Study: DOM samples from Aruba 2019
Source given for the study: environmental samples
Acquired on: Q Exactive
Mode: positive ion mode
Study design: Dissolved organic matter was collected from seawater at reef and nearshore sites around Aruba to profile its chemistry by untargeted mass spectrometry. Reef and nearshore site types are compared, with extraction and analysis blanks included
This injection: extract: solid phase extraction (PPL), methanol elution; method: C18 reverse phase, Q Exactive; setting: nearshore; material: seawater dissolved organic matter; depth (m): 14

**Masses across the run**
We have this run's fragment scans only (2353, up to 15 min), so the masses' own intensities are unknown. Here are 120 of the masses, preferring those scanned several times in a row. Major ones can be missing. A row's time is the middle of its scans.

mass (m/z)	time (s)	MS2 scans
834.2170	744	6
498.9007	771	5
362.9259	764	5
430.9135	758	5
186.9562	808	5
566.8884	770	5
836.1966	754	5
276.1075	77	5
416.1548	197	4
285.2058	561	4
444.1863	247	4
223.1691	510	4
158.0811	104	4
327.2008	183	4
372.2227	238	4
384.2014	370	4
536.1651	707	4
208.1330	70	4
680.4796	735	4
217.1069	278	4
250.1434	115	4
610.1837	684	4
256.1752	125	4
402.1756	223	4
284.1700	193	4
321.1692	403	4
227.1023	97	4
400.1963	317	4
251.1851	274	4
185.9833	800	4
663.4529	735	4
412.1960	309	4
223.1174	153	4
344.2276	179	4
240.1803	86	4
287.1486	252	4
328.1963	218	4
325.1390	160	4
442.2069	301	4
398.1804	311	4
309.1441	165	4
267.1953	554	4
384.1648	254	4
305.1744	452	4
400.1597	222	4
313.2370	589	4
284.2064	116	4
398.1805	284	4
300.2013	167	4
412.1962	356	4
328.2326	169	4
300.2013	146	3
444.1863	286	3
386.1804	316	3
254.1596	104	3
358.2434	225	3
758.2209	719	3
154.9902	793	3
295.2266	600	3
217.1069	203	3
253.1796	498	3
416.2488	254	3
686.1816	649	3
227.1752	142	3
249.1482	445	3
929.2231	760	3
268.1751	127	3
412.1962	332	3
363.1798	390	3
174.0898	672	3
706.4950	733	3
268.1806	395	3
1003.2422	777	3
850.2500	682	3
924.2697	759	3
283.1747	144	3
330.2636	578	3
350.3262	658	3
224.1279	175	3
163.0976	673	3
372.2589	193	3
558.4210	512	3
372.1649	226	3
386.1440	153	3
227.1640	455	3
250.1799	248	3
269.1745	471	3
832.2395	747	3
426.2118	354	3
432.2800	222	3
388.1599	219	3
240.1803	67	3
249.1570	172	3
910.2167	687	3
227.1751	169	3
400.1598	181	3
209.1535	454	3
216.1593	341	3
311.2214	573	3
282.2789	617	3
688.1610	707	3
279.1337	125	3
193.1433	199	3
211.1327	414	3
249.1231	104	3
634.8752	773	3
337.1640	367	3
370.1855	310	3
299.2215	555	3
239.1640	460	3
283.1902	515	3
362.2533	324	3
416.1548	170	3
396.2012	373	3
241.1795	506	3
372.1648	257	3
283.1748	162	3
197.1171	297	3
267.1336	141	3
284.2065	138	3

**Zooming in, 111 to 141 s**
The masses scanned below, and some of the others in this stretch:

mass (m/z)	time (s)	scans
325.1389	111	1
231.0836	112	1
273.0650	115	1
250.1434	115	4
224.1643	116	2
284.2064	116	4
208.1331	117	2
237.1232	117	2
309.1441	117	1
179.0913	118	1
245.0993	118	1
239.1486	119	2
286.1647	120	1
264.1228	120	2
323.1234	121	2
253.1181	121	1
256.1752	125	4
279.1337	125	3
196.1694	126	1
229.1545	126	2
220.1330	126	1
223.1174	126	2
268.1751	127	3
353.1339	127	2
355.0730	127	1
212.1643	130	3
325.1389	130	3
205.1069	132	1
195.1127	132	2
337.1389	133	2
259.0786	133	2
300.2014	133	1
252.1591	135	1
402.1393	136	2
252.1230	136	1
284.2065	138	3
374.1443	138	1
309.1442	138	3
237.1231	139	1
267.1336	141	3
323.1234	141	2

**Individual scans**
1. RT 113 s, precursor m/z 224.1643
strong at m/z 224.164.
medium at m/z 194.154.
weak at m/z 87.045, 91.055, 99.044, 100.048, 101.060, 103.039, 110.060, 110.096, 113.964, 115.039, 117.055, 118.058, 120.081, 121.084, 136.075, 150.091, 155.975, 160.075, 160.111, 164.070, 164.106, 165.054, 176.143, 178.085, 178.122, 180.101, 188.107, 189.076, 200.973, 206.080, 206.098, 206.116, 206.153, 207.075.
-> Composition C13H22NO2+; not identified further. (p = 0.95).
Peaks: 224.164: C13H22NO2+ (precursor); 206.153: C13H20NO+ (H2O lost); 194.154: C12H20NO+ (CH2O lost); 180.101: C10H14NO2+ (C3H8 lost); 178.122: C11H16NO+ (C2H6O lost); 164.106: C10H14NO+ (C3H8O lost); 160.111: C11H14N+; 150.091: C9H12NO+ (C4H10O lost); 136.075: C8H10NO+ (C5H12O lost); 120.081: C8H10N+; 110.096: C7H12N+; 110.060: C6H8NO+; 101.060: C5H9O2+; 99.044: C5H7O2+; 87.045: C4H7O2+

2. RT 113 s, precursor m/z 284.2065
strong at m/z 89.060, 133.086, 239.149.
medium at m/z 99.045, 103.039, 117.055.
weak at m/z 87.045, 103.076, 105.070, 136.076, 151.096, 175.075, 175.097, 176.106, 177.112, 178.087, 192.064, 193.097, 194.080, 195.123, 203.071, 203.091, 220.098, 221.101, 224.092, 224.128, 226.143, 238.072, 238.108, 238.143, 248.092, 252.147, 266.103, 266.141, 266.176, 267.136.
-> Likely formula C12H26O6 ([M+NH4]+, ion C12H30NO6+). (p = 0.87).
Peaks: 239.149: C10H23O6+ (C2H7N lost); 195.123: C8H19O5+ (C4H11NO lost); 151.096: C6H15O4+; 133.086: C6H13O3+; 117.055: C5H9O3+; 103.076: C5H11O2+; 103.039: C4H7O3+; 99.045: C5H7O2+; 89.060: C4H9O2+; 87.045: C4H7O2+

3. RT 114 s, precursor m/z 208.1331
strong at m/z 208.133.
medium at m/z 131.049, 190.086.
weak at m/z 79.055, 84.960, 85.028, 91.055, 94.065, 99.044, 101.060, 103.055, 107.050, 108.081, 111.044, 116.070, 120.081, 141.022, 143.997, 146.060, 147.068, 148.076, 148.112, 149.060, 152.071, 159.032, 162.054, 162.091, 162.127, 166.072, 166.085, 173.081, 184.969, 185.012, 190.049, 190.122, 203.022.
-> Composition C12H18NO2+; not identified further. (p = 1.00).
Peaks: 208.133: C12H18NO2+ (precursor); 190.122: C12H16NO+ (H2O lost); 162.091: C10H12NO+ (C2H6O lost); 152.071: C8H10NO2+ (C4H8 lost); 149.060: C9H9O2+ (C3H9N lost); 148.112: C10H14N+ (C2H4O2 lost); 148.076: C9H10NO+ (C3H8O lost); 146.060: C9H8NO+; 131.049: C9H7O+; 120.081: C8H10N+ (C4H8O2 lost); 116.070: C5H10NO2+ (C7H8 lost); 111.044: C6H7O2+ (C6H11N lost); 108.081: C7H10N+; 107.050: C7H7O+; 103.055: C8H7+; 101.060: C5H9O2+; 99.044: C5H7O2+; 94.065: C6H8N+; 91.055: C7H7+; 85.028: C4H5O2+; 79.055: C6H7+

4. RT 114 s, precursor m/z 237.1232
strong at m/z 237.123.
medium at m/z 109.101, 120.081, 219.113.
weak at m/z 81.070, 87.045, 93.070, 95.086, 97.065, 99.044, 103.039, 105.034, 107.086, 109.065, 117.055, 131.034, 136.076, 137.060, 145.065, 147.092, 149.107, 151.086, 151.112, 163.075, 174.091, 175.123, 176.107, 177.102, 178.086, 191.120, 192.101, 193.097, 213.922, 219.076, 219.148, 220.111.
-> Likely formula C12H16N2O3 ([M+H]+, ion C12H17N2O3+). (p = 0.84).
Peaks: 237.123: C12H17N2O3+ (precursor); 219.113: C12H15N2O2+ (H2O lost); 193.097: C10H13N2O2+ (C2H4O lost); 192.101: C11H14NO2+ (CH3NO lost); 178.086: C10H12NO2+ (C2H5NO lost); 177.102: C10H13N2O+ (C2H4O2 lost); 176.107: C11H14NO+ (CH3NO2 lost); 175.123: C11H15N2+ (CH2O3 lost); 174.091: C11H12NO+ (CH5NO2 lost); 163.075: C10H11O2+ (C2H6N2O lost); 151.112: C10H15O+ (C2H2N2O2 lost); 149.107: C9H13N2+ (C3H4O3 lost); 147.092: C9H11N2+ (C3H6O3 lost); 145.065: C10H9O+ (C2H8N2O2 lost); 137.060: C8H9O2+; 136.076: C8H10NO+; 120.081: C8H10N+; 117.055: C5H9O3+; 109.101: C8H13+; 109.065: C7H9O+; 107.086: C8H11+; 105.034: C7H5O+; 103.039: C4H7O3+; 99.044: C5H7O2+; 97.065: C6H9O+; 95.086: C7H11+; 93.070: C7H9+; 87.045: C4H7O2+; 81.070: C6H9+

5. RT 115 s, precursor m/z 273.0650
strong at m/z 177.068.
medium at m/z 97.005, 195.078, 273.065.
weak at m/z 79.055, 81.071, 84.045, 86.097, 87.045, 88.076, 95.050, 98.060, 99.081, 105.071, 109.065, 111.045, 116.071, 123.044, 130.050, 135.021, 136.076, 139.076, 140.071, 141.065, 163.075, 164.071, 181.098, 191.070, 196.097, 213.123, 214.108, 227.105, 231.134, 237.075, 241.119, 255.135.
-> Fragments with one fitting formula: 99.081 C6H11O+, 87.045 C4H7O2+, 84.045 C4H6NO+, 81.071 C6H9+.

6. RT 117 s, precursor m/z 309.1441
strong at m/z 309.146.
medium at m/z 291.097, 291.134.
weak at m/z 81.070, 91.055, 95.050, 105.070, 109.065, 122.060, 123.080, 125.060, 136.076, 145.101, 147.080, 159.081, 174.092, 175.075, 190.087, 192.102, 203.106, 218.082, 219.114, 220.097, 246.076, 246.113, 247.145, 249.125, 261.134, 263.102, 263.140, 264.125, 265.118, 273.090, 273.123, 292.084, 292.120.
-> Composition C15H21N2O5+; not identified further. (p = 0.99).
Peaks: 309.146: C15H21N2O5+ (precursor); 291.134: C15H19N2O4+ (H2O lost); 273.123: C15H17N2O3+ (2 H2O lost); 263.140: C14H19N2O3+ (CH2O2 lost); 247.145: C14H19N2O2+ (CH2O3 lost); 246.113: C14H16NO3+ (CH5NO2 lost); 246.076: C13H12NO4+; 220.097: C12H14NO3+ (C3H7NO2 lost); 219.114: C12H15N2O2+ (C3H6O3 lost); 218.082: C12H12NO3+ (C3H9NO2 lost); 192.102: C11H14NO2+; 190.087: C11H12NO2+; 175.075: C11H11O2+; 174.092: C11H12NO+; 159.081: C11H11O+; 147.080: C10H11O+; 145.101: C11H13+; 136.076: C8H10NO+; 125.060: C7H9O2+; 123.080: C8H11O+; 122.060: C7H8NO+; 109.065: C7H9O+; 105.070: C8H9+; 95.050: C6H7O+; 91.055: C7H7+; 81.070: C6H9+

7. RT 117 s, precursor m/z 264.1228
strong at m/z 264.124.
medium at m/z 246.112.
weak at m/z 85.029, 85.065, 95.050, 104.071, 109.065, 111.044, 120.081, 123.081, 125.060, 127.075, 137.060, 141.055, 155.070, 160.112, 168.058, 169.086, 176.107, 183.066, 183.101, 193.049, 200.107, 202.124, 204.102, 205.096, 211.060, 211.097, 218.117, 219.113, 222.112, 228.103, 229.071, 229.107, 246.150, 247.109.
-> Composition C14H18NO4+; not identified further. (p = 0.99).
Peaks: 264.124: C14H18NO4+ (precursor); 228.103: C14H14NO2+ (2 H2O lost); 222.112: C12H16NO3+ (C2H2O lost); 218.117: C13H16NO2+ (CH2O2 lost); 211.097: C11H15O4+ (C3H3N lost); 204.102: C12H14NO2+ (C2H4O2 lost); 202.124: C13H16NO+ (CH2O3 lost); 200.107: C13H14NO+ (CH2O2 + H2O lost); 193.049: C10H9O4+ (C4H9N lost); 183.101: C10H15O3+ (C4H3NO lost); 183.066: C9H11O4+ (C5H7N lost); 176.107: C11H14NO+ (C3H4O3 lost); 169.086: C9H13O3+ (C5H5NO lost); 168.058: C12H8O+•; 160.112: C11H14N+; 155.070: C8H11O3+; 141.055: C7H9O3+; 137.060: C8H9O2+; 127.075: C7H11O2+; 125.060: C7H9O2+; 123.081: C8H11O+; 120.081: C8H10N+; 111.044: C6H7O2+; 109.065: C7H9O+; 104.071: C4H10NO2+; 95.050: C6H7O+; 85.065: C5H9O+; 85.029: C4H5O2+

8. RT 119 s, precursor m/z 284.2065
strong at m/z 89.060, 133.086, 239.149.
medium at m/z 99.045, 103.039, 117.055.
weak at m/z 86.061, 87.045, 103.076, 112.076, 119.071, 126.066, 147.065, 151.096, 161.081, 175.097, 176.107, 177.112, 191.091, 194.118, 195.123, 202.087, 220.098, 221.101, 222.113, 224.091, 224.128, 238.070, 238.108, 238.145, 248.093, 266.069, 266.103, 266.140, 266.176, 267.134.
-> Likely formula C12H26O6 ([M+NH4]+, ion C12H30NO6+). (p = 0.88).
Peaks: 239.149: C10H23O6+ (C2H7N lost); 195.123: C8H19O5+ (C4H11NO lost); 151.096: C6H15O4+; 133.086: C6H13O3+; 117.055: C5H9O3+; 103.076: C5H11O2+; 103.039: C4H7O3+; 99.045: C5H7O2+; 89.060: C4H9O2+; 87.045: C4H7O2+

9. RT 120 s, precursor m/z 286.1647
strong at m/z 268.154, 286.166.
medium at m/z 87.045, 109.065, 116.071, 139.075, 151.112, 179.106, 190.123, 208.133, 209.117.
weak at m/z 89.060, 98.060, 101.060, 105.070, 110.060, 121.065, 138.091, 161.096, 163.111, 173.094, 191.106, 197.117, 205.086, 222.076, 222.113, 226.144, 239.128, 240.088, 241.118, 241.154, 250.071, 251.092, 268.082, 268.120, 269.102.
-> Composition C14H24NO5+; not identified further. (p = 0.99).
Peaks: 286.166: C14H24NO5+ (precursor); 268.154: C14H22NO4+ (H2O lost); 239.128: C13H19O4+ (CH5NO lost); 226.144: C12H20NO3+ (C2H4O2 lost); 222.113: C12H16NO3+; 209.117: C12H17O3+ (C2H7NO2 lost); 205.086: C12H13O3+; 197.117: C11H17O3+ (C3H7NO2 lost); 191.106: C12H15O2+; 190.123: C12H16NO+; 179.106: C11H15O2+; 163.111: C11H15O+; 161.096: C11H13O+; 151.112: C10H15O+; 139.075: C8H11O2+; 138.091: C8H12NO+; 121.065: C8H9O+; 116.071: C5H10NO2+; 110.060: C6H8NO+; 109.065: C7H9O+; 105.070: C8H9+; 101.060: C5H9O2+; 98.060: C5H8NO+; 89.060: C4H9O2+; 87.045: C4H7O2+

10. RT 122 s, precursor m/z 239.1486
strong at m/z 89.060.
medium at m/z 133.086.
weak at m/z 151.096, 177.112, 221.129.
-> Composition C10H23O6+; not identified further. (p = 1.00). Class: Organooxygen compounds.
Peaks: 133.086: C6H13O3+; 89.060: C4H9O2+

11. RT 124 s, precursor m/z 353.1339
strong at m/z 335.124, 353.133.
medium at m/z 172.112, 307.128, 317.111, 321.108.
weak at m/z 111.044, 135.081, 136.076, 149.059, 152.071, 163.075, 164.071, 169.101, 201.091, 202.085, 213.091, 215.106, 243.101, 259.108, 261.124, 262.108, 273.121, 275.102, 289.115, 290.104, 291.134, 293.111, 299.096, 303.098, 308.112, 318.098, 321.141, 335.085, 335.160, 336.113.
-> Ion formula probably C16H21N2O7+. (p = 0.84).
Peaks: 353.133: C16H21N2O7+ (precursor); 335.124: C16H19N2O6+ (H2O lost); 321.108: C15H17N2O6+ (CH4O lost); 318.098: C16H16NO6+ (H2O + NH3 lost); 307.128: C15H19N2O5+ (CH2O2 lost); 303.098: C15H15N2O5+; 291.134: C15H19N2O4+ (CH2O3 lost); 290.104: C15H16NO5+ (CH5NO2 lost); 262.108: C14H16NO4+ (C2H5NO3 lost); 261.124: C14H17N2O3+ (C2H4O4 lost); 259.108: C14H15N2O3+ (C2H6O4 lost); 215.106: C14H15O2+; 213.091: C14H13O2+; 201.091: C13H13O2+; 172.112: C12H14N+; 169.101: C13H13+; 164.071: C9H10NO2+; 163.075: C10H11O2+; 152.071: C8H10NO2+; 149.059: C9H9O2+; 136.076: C8H10NO+; 135.081: C9H11O+; 111.044: C6H7O2+

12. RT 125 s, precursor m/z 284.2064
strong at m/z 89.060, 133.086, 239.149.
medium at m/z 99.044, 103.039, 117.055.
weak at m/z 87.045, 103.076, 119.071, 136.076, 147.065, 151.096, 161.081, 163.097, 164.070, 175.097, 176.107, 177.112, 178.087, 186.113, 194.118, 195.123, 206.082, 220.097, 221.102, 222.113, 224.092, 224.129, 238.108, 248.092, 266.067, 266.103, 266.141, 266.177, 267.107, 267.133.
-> Likely formula C12H26O6 ([M+NH4]+, ion C12H30NO6+). (p = 0.89).
Peaks: 239.149: C10H23O6+ (C2H7N lost); 195.123: C8H19O5+ (C4H11NO lost); 151.096: C6H15O4+; 133.086: C6H13O3+; 117.055: C5H9O3+; 103.076: C5H11O2+; 103.039: C4H7O3+; 99.044: C5H7O2+; 89.060: C4H9O2+; 87.045: C4H7O2+

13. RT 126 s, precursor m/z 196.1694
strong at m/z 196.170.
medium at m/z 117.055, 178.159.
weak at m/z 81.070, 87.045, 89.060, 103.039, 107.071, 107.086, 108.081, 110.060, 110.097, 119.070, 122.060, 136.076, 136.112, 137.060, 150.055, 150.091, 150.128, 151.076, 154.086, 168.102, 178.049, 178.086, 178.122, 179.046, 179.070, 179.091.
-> Ion formula probably C12H22NO+.

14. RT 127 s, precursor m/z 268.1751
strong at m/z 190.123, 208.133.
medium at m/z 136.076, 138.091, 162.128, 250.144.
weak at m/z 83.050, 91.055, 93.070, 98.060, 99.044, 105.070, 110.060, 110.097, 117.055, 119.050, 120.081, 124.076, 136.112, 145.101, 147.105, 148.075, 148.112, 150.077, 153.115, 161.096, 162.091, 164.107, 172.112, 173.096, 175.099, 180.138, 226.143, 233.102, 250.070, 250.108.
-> Ion formula probably C11H26NO6+. This spectrum alone may not be enough to confirm it.

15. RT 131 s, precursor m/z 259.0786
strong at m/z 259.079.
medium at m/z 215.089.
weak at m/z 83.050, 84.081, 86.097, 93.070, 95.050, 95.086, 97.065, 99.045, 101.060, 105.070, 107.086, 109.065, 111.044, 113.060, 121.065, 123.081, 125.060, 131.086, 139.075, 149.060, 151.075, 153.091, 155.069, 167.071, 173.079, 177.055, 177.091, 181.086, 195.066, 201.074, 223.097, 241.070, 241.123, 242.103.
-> Mass differences fit CO2 to 215.089, C3H2O3 to 173.079. Fragments with one fitting formula: 131.086 C10H11+, 121.065 C8H9O+, 113.060 C6H9O2+, 109.065 C7H9O+, 107.086 C8H11+, 105.070 C8H9+, 101.060 C5H9O2+, 99.045 C5H7O2+, 97.065 C6H9O+, 95.086 C7H11+, 95.050 C6H7O+, 93.070 C7H9+, 83.050 C5H7O+.

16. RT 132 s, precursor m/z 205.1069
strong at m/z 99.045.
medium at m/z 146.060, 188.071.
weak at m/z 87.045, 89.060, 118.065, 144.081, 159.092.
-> [M+H]+ of C9H16O5; best candidate, uncertain: 2-[2-(2-hydroxyethoxy)ethoxy]ethyl prop-2-enoate, C=CC(=O)OCCOCCOCCO. (p = 0.50). Class: Carboxylic acids and derivatives.
Peaks: 99.045: C5H7O2+
Chance of each structure for C9H16O5 [M+H]+: 2-[2-(2-hydroxyethoxy)ethoxy]ethyl prop-2-enoate, C=CC(=O)OCCOCCOCCO: 0.50; something else: 0.50

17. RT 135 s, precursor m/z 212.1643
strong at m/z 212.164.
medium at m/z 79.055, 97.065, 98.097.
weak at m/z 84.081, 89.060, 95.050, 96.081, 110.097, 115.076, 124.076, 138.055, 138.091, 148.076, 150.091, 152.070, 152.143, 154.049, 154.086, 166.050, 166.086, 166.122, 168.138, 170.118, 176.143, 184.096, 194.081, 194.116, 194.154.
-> Composition C12H22NO2+; not identified further. (p = 1.00).
Peaks: 212.164: C12H22NO2+ (precursor); 194.154: C12H20NO+ (H2O lost); 152.143: C10H18N+ (C2H4O2 lost); 124.076: C7H10NO+ (C5H12O lost); 115.076: C6H11O2+ (C6H11N lost); 98.097: C6H12N+; 97.065: C6H9O+; 95.050: C6H7O+; 84.081: C5H10N+; 79.055: C6H7+

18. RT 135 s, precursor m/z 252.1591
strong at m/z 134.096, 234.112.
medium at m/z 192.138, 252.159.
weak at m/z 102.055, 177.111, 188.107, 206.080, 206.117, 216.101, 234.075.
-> Ion formula probably C14H22NO3+.

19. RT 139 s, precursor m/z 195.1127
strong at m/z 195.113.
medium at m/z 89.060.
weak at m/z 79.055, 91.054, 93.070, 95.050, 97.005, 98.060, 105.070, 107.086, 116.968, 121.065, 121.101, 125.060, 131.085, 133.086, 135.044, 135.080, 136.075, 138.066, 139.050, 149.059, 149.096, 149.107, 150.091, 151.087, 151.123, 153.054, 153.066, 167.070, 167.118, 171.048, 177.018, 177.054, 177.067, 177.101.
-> Composition C10H15N2O2+; not identified further. (p = 0.99).
Peaks: 195.113: C10H15N2O2+ (precursor); 167.118: C9H15N2O+ (CO lost); 153.066: C7H9N2O2+ (C3H6 lost); 151.123: C9H15N2+ (CO2 lost); 151.087: C8H11N2O+ (C2H4O lost); 150.091: C9H12NO+ (CH3NO lost); 149.107: C9H13N2+ (CH2O2 lost); 149.059: C9H9O2+ (CH6N2 lost); 139.050: C6H7N2O2+ (C4H8 lost); 136.075: C8H10NO+ (C2H5NO lost); 135.080: C9H11O+ (CH4N2O lost); 135.044: C8H7O2+ (C2H8N2 lost); 125.060: C7H9O2+ (C3H6N2 lost); 121.101: C9H13+ (CH2N2O2 lost); 121.065: C8H9O+ (C2H6N2O lost); 107.086: C8H11+ (C2H4N2O2 lost); 105.070: C8H9+ (C2H6N2O2 lost); 98.060: C5H8NO+ (C5H7NO lost); 95.050: C6H7O+; 93.070: C7H9+; 91.054: C7H7+; 79.055: C6H7+

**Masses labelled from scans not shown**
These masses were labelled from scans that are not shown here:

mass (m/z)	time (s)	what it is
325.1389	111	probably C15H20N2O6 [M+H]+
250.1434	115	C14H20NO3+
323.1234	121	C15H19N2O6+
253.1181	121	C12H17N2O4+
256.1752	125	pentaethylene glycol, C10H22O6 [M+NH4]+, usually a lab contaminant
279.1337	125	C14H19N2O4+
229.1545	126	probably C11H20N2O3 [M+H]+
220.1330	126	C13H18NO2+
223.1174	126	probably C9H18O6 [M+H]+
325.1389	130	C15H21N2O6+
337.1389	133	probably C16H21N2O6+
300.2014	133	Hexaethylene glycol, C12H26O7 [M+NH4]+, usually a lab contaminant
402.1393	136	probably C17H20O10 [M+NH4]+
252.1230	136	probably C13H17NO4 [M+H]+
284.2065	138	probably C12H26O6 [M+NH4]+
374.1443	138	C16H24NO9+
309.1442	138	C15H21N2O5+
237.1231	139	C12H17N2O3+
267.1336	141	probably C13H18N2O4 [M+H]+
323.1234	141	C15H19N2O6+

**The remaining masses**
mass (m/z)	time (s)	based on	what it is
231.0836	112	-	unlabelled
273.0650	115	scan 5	unlabelled
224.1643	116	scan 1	C13H22NO2+
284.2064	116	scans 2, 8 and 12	probably C12H26O6 [M+NH4]+
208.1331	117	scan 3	C12H18NO2+
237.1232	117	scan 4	probably C12H16N2O3 [M+H]+
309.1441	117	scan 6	C15H21N2O5+
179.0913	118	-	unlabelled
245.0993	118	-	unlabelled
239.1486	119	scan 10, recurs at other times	C10H23O6+ (perhaps background, or a peak's tail)
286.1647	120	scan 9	C14H24NO5+
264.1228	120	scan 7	C14H18NO4+
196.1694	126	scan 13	tentatively C12H22NO+
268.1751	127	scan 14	tentatively C11H26NO6+
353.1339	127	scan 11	tentatively C16H21N2O7+
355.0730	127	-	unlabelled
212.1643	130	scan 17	C12H22NO2+
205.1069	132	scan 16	tentatively 2-[2-(2-hydroxyethoxy)ethoxy]ethyl prop-2-enoate, C9H16O5 [M+H]+, usually a lab contaminant
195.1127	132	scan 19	C10H15N2O2+
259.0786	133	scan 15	unlabelled
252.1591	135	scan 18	tentatively C14H22NO3+